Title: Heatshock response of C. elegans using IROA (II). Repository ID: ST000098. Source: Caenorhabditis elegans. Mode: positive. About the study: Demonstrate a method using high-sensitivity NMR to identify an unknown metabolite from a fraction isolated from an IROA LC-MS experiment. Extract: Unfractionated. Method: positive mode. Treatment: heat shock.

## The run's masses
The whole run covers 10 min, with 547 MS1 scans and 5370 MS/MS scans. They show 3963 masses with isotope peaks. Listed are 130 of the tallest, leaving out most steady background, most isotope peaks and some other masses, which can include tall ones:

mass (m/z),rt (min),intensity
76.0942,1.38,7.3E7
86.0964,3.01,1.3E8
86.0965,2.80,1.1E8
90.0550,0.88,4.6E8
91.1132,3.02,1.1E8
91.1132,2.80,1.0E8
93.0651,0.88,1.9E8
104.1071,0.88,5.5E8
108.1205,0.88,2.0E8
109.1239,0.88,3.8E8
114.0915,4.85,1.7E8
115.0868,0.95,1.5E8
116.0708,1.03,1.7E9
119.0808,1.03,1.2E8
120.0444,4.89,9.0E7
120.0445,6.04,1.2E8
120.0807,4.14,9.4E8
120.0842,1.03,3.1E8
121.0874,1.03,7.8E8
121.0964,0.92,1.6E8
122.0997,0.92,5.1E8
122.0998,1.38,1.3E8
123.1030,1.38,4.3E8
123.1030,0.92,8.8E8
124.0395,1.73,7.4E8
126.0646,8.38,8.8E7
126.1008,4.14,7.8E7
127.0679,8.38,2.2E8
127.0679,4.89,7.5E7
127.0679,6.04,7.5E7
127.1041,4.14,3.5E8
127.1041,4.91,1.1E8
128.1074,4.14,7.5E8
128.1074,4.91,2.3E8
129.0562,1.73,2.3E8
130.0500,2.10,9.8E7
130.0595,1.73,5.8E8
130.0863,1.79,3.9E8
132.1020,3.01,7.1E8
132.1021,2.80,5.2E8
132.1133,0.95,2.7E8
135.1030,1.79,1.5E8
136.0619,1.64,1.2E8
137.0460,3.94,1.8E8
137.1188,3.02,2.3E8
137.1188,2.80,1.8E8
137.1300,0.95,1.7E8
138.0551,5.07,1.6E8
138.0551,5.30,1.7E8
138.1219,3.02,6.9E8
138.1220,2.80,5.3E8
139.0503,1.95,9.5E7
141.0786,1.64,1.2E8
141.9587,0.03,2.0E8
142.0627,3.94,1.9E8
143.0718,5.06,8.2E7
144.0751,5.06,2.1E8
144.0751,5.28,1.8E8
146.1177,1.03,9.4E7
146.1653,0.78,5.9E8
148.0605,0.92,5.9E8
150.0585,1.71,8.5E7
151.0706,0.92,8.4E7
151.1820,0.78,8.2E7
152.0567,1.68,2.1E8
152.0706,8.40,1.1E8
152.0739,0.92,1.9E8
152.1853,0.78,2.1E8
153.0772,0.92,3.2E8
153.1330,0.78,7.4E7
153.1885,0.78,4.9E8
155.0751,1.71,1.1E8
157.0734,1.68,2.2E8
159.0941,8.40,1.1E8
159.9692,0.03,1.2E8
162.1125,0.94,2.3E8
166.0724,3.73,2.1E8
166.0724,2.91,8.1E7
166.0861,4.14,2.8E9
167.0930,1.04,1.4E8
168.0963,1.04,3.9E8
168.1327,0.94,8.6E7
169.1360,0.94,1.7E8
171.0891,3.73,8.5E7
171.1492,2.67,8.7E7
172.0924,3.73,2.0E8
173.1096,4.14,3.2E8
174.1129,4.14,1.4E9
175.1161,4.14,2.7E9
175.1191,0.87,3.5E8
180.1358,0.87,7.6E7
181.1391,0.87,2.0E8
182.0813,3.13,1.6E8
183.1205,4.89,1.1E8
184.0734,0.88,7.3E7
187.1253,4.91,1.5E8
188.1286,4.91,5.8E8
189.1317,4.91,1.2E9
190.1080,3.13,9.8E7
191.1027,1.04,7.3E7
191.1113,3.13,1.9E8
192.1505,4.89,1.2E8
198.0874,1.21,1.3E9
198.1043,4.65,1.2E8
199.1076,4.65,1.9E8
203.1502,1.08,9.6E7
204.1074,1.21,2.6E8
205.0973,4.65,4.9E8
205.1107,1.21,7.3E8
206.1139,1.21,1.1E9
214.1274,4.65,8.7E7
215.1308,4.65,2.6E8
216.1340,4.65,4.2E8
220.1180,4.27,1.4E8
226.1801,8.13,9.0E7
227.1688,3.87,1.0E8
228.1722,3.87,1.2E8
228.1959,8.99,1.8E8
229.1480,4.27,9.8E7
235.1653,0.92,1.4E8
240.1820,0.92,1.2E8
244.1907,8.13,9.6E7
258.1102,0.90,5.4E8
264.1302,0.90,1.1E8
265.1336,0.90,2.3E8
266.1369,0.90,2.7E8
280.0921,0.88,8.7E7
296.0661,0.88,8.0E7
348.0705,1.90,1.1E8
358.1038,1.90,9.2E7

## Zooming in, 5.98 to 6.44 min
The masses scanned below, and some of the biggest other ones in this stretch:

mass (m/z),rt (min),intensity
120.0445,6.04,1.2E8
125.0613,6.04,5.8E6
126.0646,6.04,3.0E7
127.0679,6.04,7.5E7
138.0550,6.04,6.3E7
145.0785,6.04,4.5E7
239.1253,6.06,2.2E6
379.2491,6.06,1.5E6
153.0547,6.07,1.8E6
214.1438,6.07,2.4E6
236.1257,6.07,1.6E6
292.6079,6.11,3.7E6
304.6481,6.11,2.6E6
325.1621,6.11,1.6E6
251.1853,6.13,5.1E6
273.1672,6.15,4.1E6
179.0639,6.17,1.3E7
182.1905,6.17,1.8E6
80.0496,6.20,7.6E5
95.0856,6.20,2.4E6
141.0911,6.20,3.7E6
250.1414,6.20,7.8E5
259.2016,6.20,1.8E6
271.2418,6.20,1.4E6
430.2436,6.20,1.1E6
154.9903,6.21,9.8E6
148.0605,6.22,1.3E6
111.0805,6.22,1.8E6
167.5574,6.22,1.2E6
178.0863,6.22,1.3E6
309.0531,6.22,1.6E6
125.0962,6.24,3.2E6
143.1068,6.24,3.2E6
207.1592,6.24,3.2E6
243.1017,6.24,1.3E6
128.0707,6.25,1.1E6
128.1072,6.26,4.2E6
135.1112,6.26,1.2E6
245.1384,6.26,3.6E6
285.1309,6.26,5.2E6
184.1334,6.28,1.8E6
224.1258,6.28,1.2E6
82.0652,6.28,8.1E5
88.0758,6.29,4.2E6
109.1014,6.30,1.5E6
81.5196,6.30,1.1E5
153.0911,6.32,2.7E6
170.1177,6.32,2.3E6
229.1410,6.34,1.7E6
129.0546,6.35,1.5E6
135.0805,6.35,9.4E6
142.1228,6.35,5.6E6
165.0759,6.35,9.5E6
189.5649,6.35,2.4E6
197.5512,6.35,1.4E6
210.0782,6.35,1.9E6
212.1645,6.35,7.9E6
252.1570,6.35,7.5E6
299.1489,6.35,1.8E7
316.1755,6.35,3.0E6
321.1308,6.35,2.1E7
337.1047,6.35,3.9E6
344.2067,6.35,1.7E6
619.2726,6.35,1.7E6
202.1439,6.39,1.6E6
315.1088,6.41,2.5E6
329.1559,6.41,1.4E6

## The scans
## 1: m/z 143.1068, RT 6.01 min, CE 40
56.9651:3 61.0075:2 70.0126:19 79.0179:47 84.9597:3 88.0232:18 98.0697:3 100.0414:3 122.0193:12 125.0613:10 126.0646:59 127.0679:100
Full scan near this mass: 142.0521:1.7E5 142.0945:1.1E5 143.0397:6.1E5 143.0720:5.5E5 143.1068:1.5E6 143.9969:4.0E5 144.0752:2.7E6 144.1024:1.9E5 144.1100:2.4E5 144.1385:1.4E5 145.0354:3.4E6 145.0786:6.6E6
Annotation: Tentative composition C8H15O2+. This spectrum alone may not be enough to confirm it. Much of the strong signal is not assigned to this ion.

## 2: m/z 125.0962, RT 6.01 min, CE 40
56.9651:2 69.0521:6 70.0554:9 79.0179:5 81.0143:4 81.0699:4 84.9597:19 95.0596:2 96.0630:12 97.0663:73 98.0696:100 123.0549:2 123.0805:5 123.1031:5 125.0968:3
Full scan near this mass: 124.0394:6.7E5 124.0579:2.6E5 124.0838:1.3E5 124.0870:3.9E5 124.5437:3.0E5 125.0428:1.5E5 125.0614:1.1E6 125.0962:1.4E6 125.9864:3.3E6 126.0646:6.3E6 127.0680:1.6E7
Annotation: Tentative composition C8H13O+. This scan alone may not settle the call. Much of the strong signal is not assigned to this ion. The spectrum may be mixed.

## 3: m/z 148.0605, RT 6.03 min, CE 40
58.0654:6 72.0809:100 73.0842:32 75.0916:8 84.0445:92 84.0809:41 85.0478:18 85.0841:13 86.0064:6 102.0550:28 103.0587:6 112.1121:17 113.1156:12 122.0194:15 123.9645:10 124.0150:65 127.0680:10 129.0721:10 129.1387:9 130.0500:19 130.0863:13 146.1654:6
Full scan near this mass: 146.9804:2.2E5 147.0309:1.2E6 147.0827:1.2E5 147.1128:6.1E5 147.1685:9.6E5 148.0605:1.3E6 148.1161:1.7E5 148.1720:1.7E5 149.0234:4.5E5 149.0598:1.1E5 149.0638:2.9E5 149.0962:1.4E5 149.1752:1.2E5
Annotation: Mass differences fit H2O to 130.0500, CH2O2 to 102.0550, CH2O2 + H2O to 84.0445. Low-mass fragments fit 130.0500 C5H8NO3+, 102.0550 C4H8NO2+, 84.0445 C4H6NO+, 72.0809 C4H10N+, 58.0654 C3H8N+. Commonly read as 84.0445 (glutamate or glutamine fragment), though other structures fit.

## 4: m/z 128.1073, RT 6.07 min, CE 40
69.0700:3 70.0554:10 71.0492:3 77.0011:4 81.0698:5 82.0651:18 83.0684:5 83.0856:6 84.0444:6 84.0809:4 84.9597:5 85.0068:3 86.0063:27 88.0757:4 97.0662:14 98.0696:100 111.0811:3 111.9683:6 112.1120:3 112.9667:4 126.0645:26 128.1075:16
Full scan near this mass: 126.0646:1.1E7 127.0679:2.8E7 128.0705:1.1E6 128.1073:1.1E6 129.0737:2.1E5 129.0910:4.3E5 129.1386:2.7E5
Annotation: Tentative composition C7H14NO+. This spectrum alone may not be enough to confirm it. The spectrum may be mixed.

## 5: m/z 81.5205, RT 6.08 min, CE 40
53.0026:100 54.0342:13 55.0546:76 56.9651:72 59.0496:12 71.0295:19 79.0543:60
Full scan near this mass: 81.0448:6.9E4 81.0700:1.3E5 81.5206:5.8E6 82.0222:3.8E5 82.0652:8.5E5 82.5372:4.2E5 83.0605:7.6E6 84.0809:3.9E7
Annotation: No annotation.

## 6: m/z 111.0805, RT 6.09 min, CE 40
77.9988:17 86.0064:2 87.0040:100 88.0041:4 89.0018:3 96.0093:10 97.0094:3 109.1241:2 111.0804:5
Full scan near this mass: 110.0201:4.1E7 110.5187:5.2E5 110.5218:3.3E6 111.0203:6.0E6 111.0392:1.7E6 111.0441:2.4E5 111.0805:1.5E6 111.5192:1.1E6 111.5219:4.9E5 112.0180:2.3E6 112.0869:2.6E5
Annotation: Tentative composition C7H11O+. This spectrum alone may not be enough to confirm it. Much of the strong signal is not assigned to this ion. The spectrum may be mixed.

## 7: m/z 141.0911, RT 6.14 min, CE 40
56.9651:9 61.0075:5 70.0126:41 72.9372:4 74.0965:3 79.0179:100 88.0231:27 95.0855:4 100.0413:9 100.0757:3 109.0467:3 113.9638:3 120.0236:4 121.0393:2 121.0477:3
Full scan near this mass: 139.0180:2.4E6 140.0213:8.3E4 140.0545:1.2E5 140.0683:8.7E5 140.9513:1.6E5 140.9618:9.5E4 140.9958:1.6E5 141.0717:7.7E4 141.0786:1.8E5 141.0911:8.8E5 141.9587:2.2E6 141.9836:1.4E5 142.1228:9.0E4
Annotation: Ion C8H13O2+, likely [M+H]+ of C8H12O2; structure open. Confidence 0.91.
Ranked candidates for C8H12O2 [M+H]+: 0.13 2E,5-Hexadienyl acetate, C=CCC=CCOC(C)=O; 0.87 not listed
Peaks: 79.0179 C5H3O+; 95.0855 C7H11+

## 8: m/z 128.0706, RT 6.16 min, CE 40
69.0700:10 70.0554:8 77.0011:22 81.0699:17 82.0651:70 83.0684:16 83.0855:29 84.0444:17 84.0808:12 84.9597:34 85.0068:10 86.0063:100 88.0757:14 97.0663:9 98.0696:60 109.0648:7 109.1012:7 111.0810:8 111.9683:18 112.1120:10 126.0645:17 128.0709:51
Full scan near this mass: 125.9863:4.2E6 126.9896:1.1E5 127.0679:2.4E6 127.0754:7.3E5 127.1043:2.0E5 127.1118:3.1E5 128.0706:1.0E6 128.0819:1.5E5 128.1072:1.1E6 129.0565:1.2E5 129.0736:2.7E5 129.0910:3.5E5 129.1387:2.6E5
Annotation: Mass differences fit CH2O2 to 82.0651. Low-mass fragments fit 88.0757 C4H10NO+, 84.0808 C5H10N+, 84.0444 C4H6NO+, 82.0651 C5H8N+, 81.0699 C6H9+, 69.0700 C5H9+. Commonly read as 84.0444 (glutamate or glutamine fragment), though other structures fit. The spectrum may be mixed.

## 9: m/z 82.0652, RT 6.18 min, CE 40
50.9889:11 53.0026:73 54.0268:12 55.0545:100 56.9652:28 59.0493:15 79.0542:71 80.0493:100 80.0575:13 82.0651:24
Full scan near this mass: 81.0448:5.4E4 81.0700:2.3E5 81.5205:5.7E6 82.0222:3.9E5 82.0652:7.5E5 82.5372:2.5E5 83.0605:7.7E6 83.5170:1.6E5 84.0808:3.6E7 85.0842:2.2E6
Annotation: The ion is C5H8N+. The spectrum may be mixed.

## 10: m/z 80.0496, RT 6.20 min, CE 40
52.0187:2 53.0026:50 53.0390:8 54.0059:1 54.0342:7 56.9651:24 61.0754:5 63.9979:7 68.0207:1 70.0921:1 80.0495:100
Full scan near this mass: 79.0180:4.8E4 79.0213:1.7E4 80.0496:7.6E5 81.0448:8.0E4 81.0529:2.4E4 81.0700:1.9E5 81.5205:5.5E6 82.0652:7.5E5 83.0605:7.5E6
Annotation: Tentative composition C5H6N+. This spectrum alone may not be enough to confirm it.

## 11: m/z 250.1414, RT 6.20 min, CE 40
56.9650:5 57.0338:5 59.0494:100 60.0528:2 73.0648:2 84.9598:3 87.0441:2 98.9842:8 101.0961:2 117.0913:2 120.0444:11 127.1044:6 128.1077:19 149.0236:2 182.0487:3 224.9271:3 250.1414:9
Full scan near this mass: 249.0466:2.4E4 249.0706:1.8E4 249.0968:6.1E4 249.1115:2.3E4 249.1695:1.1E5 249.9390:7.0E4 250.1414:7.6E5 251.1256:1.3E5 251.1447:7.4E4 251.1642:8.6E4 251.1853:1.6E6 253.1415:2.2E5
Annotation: Tentative formulas, best first: C12H21NNaO3+ 0.13. Low-mass fragments fit 59.0494 C3H7O+.

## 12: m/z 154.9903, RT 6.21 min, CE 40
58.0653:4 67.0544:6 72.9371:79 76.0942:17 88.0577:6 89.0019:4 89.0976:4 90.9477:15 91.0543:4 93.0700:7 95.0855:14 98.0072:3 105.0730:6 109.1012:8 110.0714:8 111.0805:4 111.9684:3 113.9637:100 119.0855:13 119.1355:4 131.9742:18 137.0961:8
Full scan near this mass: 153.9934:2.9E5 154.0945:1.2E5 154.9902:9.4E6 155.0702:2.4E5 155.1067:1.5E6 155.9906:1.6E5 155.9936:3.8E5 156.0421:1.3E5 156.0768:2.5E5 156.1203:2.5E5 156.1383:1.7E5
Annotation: Reads as inorganic or metal-containing ion. Confidence 0.80.

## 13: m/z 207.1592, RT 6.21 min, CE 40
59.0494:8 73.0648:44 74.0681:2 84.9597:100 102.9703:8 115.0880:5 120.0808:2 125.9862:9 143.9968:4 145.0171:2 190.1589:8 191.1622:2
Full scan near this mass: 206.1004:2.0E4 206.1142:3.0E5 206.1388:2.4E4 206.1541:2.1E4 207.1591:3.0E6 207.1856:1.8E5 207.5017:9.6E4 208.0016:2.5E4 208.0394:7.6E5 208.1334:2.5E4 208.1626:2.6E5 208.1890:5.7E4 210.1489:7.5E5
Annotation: Ion C10H23O4+, likely [M+H]+ of C10H22O4; structure open. Much of the strong signal is not assigned to this ion.

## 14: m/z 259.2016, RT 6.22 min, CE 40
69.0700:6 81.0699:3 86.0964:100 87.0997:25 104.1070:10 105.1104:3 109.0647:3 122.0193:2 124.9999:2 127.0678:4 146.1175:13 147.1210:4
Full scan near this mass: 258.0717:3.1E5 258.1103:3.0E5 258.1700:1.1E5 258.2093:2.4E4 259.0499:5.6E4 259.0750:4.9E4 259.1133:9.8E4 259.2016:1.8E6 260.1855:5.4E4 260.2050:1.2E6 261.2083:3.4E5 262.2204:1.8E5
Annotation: Low-mass fragments fit 146.1175 C7H16NO2+, 104.1070 C5H14NO+, 86.0964 C5H12N+, 69.0700 C5H9+.

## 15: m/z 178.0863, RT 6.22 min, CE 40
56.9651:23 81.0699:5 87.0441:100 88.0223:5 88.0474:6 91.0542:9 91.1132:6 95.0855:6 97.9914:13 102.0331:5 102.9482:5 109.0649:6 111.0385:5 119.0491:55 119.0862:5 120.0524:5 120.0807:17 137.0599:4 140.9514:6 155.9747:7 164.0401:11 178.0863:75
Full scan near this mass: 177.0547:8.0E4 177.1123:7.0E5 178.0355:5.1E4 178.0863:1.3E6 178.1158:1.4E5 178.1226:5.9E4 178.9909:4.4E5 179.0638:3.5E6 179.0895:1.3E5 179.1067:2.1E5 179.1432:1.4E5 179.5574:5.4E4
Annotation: The ion is C10H12NO2+. Confidence 0.93.
Peaks: 81.0699 C6H9+; 87.0441 C4H7O2+; 91.0542 C7H7+; 95.0855 C7H11+; 102.0331 C7H4N+; 109.0649 C7H9O+; 119.0491 C8H7O+; 119.0862 C9H11+; 120.0807 C8H10N+; 137.0599 C8H9O2+; 178.0863 C10H12NO2+ (precursor)

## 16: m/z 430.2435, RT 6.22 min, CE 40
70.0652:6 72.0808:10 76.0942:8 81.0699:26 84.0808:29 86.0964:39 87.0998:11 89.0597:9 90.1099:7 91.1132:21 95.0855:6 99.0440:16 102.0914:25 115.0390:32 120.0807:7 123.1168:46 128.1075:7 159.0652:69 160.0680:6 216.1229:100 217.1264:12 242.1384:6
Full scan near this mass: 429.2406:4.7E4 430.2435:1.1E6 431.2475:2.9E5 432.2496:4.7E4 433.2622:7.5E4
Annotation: Tentative composition C21H36NO8+. Confidence 0.58.
Ranked candidates for C21H35NO8 [M+H]+: 0.14 CC1(C)CC(OC(=O)CCCC(=O)O)CC(C)(C)N1CCOC(=O)CCCC(=O)O (in silico); 0.86 not listed
Peaks: 70.0652 C4H8N+; 72.0808 C4H10N+; 81.0699 C6H9+; 84.0808 C5H10N+; 86.0964 C5H12N+; 89.0597 C4H9O2+; 95.0855 C7H11+; 99.0440 C5H7O2+; 102.0914 C5H12NO+; 115.0390 C5H7O3+; 120.0807 C8H10N+; 123.1168 C9H15+; 128.1075 C7H14NO+; 159.0652 C7H11O4+; 216.1229 C10H18NO4+; 242.1384 C12H20NO4+

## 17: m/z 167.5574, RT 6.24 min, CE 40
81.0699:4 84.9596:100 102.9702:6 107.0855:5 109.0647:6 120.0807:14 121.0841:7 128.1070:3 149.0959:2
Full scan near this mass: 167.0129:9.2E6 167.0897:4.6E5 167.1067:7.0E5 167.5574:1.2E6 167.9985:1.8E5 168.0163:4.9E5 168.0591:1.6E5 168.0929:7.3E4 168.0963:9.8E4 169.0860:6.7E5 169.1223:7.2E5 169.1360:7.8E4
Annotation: Unassigned. The spectrum may be mixed.

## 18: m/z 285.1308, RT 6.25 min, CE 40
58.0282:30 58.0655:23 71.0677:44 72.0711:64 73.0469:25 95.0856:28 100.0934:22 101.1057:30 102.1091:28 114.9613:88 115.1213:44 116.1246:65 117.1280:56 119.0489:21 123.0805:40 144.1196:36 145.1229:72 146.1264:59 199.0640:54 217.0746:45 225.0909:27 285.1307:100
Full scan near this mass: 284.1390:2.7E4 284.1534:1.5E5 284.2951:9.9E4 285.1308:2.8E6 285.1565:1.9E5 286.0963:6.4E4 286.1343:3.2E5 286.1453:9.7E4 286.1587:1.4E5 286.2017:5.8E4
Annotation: Low-mass fragments fit 123.0805 C8H11O+, 119.0489 C8H7O+, 95.0856 C7H11+, 58.0655 C3H8N+.

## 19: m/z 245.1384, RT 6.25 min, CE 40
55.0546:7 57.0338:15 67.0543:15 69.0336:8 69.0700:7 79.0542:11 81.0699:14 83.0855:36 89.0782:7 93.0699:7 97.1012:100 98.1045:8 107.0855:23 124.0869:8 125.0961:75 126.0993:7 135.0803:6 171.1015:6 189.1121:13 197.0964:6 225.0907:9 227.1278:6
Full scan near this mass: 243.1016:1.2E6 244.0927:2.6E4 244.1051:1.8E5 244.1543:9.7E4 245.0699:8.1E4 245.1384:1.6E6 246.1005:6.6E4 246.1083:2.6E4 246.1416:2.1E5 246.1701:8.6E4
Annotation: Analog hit: Azelaic acid | O=C(O)CCCCCCCC(=O)O | [M+H]+ | delta +56.0262 | +C3H4O. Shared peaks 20, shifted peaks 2. Ion C12H21O5+, neutral C12H20O5. The scaffold is a hypothesis.
Peaks: 55.0546 C4H7+; 67.0543 C5H7+; 69.0336 C4H5O+; 69.0700 C5H9+; 79.0542 C6H7+; 81.0699 C6H9+; 83.0855 C6H11+; 93.0699 C7H9+; 97.1012 C7H13+; 107.0855 C8H11+; 125.0961 C8H13O+; 135.0803 C9H11O+; 171.1015 C9H15O3+; 189.1121 C9H17O4+; 227.1278 C12H19O4+

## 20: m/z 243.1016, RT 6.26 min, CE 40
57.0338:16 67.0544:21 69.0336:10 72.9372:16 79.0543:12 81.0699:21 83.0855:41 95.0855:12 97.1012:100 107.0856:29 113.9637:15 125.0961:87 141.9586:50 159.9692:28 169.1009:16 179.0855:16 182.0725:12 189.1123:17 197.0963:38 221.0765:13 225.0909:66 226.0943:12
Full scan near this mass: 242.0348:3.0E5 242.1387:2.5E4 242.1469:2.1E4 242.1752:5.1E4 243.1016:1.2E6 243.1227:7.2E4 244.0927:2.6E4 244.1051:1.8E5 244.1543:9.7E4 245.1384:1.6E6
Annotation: The ion is C15H15O3+.

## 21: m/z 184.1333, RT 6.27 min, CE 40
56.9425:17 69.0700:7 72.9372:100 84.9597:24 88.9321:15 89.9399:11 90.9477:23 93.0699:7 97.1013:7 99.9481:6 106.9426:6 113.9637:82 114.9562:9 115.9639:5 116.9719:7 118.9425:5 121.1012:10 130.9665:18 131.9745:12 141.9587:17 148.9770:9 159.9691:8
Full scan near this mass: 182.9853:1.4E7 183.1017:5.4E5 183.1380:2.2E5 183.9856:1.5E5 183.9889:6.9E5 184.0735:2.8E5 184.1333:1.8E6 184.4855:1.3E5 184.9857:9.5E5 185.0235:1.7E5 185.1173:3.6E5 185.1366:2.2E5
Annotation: Tentative composition C10H18NO2+. Much of the strong signal is not assigned to this ion.

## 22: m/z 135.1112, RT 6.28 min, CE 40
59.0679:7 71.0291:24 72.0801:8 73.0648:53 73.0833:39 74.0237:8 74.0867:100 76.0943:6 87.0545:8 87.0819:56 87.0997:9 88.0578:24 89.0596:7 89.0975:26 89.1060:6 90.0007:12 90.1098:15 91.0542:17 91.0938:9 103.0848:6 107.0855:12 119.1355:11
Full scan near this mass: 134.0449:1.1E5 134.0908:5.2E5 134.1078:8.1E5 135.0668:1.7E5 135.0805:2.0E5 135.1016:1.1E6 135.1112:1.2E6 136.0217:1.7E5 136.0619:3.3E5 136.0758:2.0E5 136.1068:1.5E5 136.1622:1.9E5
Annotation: Low-mass fragments fit 73.0648 C4H9O+. The spectrum may be mixed.

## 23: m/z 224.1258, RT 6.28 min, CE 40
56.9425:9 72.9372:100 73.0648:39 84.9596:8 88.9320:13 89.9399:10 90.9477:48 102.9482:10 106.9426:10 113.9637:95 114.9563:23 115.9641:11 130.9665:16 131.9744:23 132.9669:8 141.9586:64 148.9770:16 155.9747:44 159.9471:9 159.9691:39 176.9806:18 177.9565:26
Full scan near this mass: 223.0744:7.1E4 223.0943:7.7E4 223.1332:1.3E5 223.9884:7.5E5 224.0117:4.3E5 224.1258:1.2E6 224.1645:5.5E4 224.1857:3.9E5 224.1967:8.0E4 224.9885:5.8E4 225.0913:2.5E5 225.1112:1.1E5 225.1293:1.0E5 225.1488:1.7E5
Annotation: Low-mass fragments fit 73.0648 C4H9O+. The spectrum may be mixed.

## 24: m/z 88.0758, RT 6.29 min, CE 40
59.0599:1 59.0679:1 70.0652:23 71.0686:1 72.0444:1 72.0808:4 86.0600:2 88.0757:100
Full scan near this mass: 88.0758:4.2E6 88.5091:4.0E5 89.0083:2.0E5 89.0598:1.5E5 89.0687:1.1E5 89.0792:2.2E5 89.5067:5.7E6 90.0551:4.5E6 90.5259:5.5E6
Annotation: The ion is C4H10NO+. Confidence 1.00.
Peaks: 70.0652 C4H8N+; 88.0757 C4H10NO+ (precursor)

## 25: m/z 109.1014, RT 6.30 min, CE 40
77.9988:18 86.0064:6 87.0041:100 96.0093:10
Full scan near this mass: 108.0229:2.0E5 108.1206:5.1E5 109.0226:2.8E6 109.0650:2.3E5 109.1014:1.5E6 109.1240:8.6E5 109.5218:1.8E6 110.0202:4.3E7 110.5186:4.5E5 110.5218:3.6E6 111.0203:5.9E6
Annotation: The ion is C8H13+. May be an in-source fragment. Much of the strong signal is not assigned to this ion. The spectrum may be mixed.

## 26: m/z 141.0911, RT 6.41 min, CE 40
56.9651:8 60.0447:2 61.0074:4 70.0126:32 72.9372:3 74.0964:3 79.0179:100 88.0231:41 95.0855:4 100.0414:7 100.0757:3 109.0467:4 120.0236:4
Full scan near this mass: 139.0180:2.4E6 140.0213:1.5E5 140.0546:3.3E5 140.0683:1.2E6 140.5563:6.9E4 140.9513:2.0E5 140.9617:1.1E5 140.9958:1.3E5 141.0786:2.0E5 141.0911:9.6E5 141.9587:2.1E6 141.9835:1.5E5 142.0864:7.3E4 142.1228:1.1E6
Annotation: Ion C8H13O2+, likely [M+H]+ of C8H12O2; structure open. Confidence 0.91.
Ranked candidates for C8H12O2 [M+H]+: 0.13 2E,5-Hexadienyl acetate, C=CCC=CCOC(C)=O; 0.87 not listed
Peaks: 79.0179 C5H3O+

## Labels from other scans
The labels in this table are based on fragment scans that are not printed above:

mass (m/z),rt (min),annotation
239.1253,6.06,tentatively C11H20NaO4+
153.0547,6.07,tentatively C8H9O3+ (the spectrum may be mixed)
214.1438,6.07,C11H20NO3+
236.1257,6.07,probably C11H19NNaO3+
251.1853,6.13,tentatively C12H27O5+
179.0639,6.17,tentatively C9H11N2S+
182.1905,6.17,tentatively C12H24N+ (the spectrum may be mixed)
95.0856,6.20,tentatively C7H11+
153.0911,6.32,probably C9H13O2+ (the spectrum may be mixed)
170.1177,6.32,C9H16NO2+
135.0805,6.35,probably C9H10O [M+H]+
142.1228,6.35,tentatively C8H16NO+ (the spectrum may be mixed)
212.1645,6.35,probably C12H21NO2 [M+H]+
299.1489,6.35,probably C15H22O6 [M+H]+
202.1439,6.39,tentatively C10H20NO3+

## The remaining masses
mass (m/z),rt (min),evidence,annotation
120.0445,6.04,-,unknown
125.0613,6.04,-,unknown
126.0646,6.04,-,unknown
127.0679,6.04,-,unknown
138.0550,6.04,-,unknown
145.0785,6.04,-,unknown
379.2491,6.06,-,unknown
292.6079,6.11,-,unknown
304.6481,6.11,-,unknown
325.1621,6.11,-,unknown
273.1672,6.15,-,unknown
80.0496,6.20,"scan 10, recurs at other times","tentatively C5H6N+ (perhaps background, or a peak's tail)"
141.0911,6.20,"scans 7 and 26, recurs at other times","probably C8H12O2 [M+H]+ (perhaps background, or a peak's tail)"
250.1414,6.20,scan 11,unknown
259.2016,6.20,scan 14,unknown
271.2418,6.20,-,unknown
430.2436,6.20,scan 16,tentatively C21H36NO8+
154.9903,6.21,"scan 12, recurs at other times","probably an inorganic or metal-containing ion (perhaps background, or a peak's tail)"
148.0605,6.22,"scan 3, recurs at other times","unknown (perhaps background, or a peak's tail)"
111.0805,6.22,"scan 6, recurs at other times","tentatively C7H11O+ (the spectrum may be mixed) (perhaps background, or a peak's tail)"
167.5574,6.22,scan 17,unknown
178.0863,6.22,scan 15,C10H12NO2+
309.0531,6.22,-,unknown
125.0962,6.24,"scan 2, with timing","C8H13O+, probably an in-source fragment of the molecule that gives 245.1384 (C12H20O5)"
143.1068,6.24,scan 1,tentatively C8H15O2+ (the spectrum may be mixed)
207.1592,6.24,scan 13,probably C10H22O4 [M+H]+ (the spectrum may be mixed)
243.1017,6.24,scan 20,probably C15H15O3+
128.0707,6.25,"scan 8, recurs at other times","unknown (perhaps background, or a peak's tail)"
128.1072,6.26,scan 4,tentatively C7H14NO+ (the spectrum may be mixed)
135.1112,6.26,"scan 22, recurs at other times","unknown (perhaps background, or a peak's tail)"
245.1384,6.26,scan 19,probably C12H20O5 [M+H]+
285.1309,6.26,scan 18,unknown
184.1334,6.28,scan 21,tentatively C10H18NO2+ (the spectrum may be mixed)
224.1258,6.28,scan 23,unknown
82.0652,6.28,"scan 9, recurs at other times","probably C5H8N+ (the spectrum may be mixed) (perhaps background, or a peak's tail)"
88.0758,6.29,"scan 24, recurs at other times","C4H10NO+ (perhaps background, or a peak's tail)"
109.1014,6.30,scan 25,probably C8H13+ (the spectrum may be mixed)
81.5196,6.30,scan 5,unknown
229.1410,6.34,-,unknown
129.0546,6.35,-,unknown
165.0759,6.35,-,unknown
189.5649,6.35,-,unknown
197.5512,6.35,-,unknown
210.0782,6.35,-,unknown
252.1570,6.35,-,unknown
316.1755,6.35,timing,probably [M+NH4]+ of the molecule that gives 299.1489 (C15H22O6)
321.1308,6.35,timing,probably [M+Na]+ of the molecule that gives 299.1489 (C15H22O6)
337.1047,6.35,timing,probably [M+K]+ of the molecule that gives 299.1489 (C15H22O6)
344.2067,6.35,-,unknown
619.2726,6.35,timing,probably [2M+Na]+ of the molecule that gives 299.1489 (C15H22O6)
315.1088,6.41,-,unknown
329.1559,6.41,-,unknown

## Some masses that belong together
- At 6.26 min, 2 masses probably come from one molecule, C12H20O5: 245.1384 [M+H]+ and 125.0962 fragment.
- At 6.35 min, 5 masses probably come from one molecule, C15H22O6: 299.1489 [M+H]+, 321.1308 [M+Na]+, 316.1755 [M+NH4]+, 337.1047 [M+K]+ and 619.2726 [2M+Na]+.